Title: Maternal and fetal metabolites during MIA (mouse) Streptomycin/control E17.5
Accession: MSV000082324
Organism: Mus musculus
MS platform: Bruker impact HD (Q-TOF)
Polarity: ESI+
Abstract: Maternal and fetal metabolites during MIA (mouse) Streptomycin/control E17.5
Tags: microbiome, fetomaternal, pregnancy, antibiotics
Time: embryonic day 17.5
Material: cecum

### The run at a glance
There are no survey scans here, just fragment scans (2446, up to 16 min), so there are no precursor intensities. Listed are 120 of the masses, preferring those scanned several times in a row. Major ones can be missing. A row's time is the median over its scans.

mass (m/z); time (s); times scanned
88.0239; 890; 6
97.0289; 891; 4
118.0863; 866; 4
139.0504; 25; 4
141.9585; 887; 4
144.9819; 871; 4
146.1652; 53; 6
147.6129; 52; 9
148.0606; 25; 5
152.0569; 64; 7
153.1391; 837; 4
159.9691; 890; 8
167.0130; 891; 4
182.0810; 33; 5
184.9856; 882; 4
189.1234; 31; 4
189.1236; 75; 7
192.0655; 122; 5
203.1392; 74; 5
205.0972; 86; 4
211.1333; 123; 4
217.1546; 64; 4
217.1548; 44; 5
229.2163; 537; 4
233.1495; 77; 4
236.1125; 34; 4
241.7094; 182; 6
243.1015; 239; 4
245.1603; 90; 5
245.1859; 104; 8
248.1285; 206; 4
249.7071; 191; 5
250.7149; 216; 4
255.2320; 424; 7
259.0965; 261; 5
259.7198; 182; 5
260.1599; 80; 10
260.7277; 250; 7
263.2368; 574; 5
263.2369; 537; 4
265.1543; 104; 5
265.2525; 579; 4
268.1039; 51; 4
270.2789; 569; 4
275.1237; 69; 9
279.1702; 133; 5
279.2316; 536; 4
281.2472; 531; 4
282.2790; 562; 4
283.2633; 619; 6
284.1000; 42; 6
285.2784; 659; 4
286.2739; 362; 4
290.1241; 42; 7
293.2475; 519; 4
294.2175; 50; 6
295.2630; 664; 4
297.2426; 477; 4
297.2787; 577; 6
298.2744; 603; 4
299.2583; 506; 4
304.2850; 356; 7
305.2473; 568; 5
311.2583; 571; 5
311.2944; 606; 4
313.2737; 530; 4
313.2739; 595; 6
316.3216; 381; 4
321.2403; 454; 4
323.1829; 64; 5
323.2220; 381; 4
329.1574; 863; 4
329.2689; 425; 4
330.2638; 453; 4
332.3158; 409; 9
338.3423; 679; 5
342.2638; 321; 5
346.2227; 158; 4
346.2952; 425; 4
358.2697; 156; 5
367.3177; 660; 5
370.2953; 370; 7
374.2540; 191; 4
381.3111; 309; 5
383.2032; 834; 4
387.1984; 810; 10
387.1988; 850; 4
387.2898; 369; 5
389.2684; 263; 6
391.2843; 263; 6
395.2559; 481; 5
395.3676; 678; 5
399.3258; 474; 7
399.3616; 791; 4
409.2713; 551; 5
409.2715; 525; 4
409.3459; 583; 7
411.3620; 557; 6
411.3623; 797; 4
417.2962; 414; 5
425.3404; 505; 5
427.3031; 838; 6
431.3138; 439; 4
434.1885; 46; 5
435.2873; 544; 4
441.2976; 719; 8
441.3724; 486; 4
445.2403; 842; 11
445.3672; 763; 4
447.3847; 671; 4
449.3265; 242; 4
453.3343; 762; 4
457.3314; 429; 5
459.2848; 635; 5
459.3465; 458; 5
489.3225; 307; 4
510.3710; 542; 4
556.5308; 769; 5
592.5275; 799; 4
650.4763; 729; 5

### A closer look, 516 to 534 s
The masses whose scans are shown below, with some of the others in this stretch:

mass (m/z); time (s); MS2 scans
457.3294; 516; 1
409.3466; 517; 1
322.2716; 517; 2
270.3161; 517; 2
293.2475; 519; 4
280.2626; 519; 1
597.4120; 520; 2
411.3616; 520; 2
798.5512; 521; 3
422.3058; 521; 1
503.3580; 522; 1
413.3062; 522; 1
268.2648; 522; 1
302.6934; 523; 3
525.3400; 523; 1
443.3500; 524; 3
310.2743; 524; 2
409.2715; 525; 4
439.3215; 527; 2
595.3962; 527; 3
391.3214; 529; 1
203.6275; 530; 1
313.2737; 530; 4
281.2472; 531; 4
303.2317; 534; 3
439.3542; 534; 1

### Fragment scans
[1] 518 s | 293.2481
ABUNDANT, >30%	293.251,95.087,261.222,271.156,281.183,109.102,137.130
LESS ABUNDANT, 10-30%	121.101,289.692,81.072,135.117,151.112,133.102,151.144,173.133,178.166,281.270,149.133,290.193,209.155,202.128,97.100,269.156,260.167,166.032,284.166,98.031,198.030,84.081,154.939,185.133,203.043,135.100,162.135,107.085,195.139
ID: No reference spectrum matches. No confident formula. Neutral losses: CH4O to 261.222. Small ions: 151.112 C10H15O+, 149.133 C11H17+, 135.117 C10H15+, 121.101 C9H13+, 107.085 C8H11+, 84.081 C5H10N+. Often a marker: 84.081 (lysine or pipecolate immonium); isomers are possible.

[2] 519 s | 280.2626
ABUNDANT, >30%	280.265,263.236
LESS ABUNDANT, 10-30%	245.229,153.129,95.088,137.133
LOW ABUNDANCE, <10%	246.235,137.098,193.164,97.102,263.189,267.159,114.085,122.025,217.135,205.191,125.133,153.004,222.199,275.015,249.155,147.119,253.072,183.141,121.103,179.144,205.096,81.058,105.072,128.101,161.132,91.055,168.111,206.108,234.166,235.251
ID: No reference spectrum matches. No confident formula. Neutral losses: NH3 to 263.236. Small ions: 125.133 C9H17+, 97.102 C7H13+.

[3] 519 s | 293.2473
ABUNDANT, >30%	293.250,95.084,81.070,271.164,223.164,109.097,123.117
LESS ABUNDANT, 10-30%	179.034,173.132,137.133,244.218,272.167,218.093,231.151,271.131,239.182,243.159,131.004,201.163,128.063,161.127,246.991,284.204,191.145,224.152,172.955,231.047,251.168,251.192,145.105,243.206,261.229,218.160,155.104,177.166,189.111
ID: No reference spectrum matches. No confident formula. Small ions: 137.133 C10H17+, 123.117 C9H15+, 81.070 C6H9+.

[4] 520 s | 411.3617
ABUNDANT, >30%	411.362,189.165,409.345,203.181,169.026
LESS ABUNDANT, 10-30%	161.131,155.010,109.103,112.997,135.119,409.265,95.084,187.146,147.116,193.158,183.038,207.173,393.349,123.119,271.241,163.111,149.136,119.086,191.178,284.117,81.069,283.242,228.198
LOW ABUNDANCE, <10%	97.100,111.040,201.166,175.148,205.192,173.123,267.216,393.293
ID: Ion formula C29H47O+; adduct and structure open.

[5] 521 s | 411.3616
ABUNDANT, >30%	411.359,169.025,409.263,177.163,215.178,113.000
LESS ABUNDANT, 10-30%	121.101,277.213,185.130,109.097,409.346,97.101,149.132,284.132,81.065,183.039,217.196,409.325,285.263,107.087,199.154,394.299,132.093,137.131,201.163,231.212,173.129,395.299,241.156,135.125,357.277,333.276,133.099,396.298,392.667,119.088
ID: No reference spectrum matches. No confident formula. Small ions: 173.129 C8H17N2O2+, 169.025 C6H5N2O4+, 149.132 C11H17+, 121.101 C9H13+, 97.101 C7H13+.

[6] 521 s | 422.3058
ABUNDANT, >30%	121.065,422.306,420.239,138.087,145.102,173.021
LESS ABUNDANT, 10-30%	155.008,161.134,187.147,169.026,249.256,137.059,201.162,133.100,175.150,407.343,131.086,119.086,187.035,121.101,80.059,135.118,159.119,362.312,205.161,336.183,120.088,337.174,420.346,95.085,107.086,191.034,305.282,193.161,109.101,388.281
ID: Tentative composition C28H40NO2+.

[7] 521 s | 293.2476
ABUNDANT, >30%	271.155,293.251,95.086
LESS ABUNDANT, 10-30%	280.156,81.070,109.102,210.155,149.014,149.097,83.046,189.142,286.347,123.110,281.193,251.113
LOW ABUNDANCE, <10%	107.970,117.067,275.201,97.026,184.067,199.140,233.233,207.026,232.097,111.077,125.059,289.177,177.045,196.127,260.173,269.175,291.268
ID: Tentative composition C19H33O2+. Some main peaks are unassigned, so the spectrum may be mixed.

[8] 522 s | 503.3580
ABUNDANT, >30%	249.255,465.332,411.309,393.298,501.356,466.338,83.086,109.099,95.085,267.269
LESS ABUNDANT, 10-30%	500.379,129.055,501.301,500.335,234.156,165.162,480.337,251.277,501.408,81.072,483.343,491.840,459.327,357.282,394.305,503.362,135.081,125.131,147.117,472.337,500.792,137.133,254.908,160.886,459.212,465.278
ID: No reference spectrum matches. No confident formula. Small ions: 147.117 C11H15+, 135.081 C9H11O+, 129.055 C6H9O3+, 95.085 C7H11+, 83.086 C6H11+.

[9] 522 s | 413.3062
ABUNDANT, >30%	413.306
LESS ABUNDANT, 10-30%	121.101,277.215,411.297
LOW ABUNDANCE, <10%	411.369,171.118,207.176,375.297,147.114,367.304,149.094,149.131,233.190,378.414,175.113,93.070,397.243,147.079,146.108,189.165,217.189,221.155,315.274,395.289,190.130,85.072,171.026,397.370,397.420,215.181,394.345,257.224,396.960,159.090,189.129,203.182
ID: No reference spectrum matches. No confident formula. Small ions: 171.118 C13H15+, 121.101 C9H13+, 93.070 C7H9+.

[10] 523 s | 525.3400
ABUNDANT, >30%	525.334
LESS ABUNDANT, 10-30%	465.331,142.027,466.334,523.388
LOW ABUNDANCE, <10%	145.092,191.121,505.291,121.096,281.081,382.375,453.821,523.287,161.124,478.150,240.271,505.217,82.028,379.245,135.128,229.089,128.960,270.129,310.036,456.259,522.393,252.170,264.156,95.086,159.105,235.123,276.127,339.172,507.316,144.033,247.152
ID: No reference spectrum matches. No confident formula. Small ions: 95.086 C7H11+, 82.028 C4H4NO+.

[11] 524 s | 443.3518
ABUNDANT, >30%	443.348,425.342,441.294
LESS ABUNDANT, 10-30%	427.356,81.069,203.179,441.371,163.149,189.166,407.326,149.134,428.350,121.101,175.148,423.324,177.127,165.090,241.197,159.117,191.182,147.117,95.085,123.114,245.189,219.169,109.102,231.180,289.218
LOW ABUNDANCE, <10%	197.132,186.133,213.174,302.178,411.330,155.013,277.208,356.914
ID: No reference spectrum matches. No confident formula. Neutral losses: H2O to 425.342. Small ions: 163.149 C12H19+, 159.117 C12H15+, 147.117 C11H15+, 121.101 C9H13+, 95.085 C7H11+, 81.069 C6H9+.

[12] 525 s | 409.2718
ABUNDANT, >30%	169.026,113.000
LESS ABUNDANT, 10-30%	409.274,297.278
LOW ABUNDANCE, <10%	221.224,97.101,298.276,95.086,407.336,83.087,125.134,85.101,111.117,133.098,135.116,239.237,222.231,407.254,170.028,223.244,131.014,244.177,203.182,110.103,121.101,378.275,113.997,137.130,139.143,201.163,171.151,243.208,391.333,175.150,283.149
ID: Tentative composition C20H42O6P+.
Chance of each structure for C20H41O6P [M+H]+:
  CCCCCCCCCCCCCCCC1OCC(COP(=O)(O)OC)O1 (in silico), p=16%
  something else, p=84%
Peaks:
  409.274: C20H42O6P+ precursor
  297.278: C19H37O2+
  169.026: C4H10O5P+
  113.000: CH6O4P+
  97.101: C7H13+

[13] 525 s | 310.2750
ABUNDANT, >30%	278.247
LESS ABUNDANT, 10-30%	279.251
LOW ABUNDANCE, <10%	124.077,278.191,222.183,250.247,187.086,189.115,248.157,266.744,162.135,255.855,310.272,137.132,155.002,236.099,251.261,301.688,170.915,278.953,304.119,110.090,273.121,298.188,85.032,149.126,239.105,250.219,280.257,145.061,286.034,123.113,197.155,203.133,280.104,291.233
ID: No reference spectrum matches. Formula candidates: C19H36NO2+, score 0.22.

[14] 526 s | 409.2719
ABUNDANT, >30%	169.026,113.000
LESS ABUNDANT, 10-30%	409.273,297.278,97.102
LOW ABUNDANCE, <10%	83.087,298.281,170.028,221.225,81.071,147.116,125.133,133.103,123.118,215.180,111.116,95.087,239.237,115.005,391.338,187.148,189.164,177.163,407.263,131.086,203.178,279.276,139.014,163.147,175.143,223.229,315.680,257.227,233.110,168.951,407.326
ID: Tentative composition C20H42O6P+.
Chance of each structure for C20H41O6P [M+H]+:
  CCCCCCCCCCCCCCCC1OCC(COP(=O)(O)OC)O1 (in silico), p=16%
  something else, p=84%
Peaks:
  409.273: C20H42O6P+ precursor
  297.278: C19H37O2+
  169.026: C4H10O5P+
  113.000: CH6O4P+
  97.102: C7H13+
  81.071: C6H9+

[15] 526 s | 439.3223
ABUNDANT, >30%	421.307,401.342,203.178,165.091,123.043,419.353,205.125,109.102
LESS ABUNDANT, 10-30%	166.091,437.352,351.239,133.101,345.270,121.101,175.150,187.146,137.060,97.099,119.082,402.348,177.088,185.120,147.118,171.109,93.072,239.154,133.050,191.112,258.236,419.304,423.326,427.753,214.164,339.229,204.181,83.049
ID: Ion formula C29H43O3+; adduct and structure open. This scan alone may not settle the call. Some main peaks are unassigned, so the spectrum may be mixed.

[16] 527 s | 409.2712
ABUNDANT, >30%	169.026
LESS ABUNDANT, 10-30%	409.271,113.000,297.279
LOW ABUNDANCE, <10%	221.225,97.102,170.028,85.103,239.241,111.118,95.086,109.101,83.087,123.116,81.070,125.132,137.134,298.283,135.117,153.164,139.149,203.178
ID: Tentative composition C20H42O6P+.
Chance of each structure for C20H41O6P [M+H]+:
  CCCCCCCCCCCCCCCC1OCC(COP(=O)(O)OC)O1 (in silico), p=16%
  something else, p=84%
Peaks:
  409.271: C20H42O6P+ precursor
  297.279: C19H37O2+
  169.026: C4H10O5P+
  113.000: CH6O4P+
  97.102: C7H13+

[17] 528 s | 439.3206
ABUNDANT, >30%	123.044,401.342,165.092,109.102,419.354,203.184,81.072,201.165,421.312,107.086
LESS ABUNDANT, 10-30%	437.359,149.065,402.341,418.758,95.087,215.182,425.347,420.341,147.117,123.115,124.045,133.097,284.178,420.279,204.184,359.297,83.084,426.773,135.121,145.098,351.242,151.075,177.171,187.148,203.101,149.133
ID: Ion formula C29H43O3+; adduct and structure open. Some main peaks are unassigned, so the spectrum may be mixed.

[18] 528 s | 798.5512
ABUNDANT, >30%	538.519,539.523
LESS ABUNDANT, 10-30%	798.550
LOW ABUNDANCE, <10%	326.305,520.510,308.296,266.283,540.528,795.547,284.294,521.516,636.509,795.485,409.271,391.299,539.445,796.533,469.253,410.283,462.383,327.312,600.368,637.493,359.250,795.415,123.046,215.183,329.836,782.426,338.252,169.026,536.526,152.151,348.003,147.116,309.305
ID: C40H81NO12P+; most likely C40H80NO12P as [M+H]+. No structure assigned.
Peaks:
  798.550: C40H81NO12P+ precursor
  538.519: C34H68NO3+
  520.510: C34H66NO2+
  326.305: C20H40NO2+
  308.296: C20H38NO+

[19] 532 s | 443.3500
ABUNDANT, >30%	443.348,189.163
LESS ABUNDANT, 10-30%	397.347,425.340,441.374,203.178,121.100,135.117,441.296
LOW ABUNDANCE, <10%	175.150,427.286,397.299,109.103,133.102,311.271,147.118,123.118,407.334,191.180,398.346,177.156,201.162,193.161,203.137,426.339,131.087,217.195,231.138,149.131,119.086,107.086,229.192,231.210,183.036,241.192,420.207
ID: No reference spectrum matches. No confident formula. Neutral losses: H2O to 425.340. Small ions: 135.117 C10H15+, 119.086 C9H11+, 107.086 C8H11+.

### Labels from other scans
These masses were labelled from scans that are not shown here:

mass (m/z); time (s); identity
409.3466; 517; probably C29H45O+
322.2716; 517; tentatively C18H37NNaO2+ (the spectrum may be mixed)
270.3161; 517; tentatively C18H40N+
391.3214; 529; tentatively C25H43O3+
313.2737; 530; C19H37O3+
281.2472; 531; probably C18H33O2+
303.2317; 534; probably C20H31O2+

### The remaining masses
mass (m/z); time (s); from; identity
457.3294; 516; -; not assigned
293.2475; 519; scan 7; tentatively C19H33O2+ (the spectrum may be mixed)
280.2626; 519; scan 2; not assigned
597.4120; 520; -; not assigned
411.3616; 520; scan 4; probably C29H47O+
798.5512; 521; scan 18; probably C40H80NO12P [M+H]+
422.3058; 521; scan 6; tentatively C28H40NO2+
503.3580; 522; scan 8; not assigned
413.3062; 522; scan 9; not assigned
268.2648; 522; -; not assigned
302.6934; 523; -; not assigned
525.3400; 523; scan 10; not assigned
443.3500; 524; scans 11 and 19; not assigned
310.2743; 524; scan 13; not assigned
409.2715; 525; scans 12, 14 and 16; tentatively C20H42O6P+
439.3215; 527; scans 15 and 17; probably C29H43O3+ (the spectrum may be mixed)
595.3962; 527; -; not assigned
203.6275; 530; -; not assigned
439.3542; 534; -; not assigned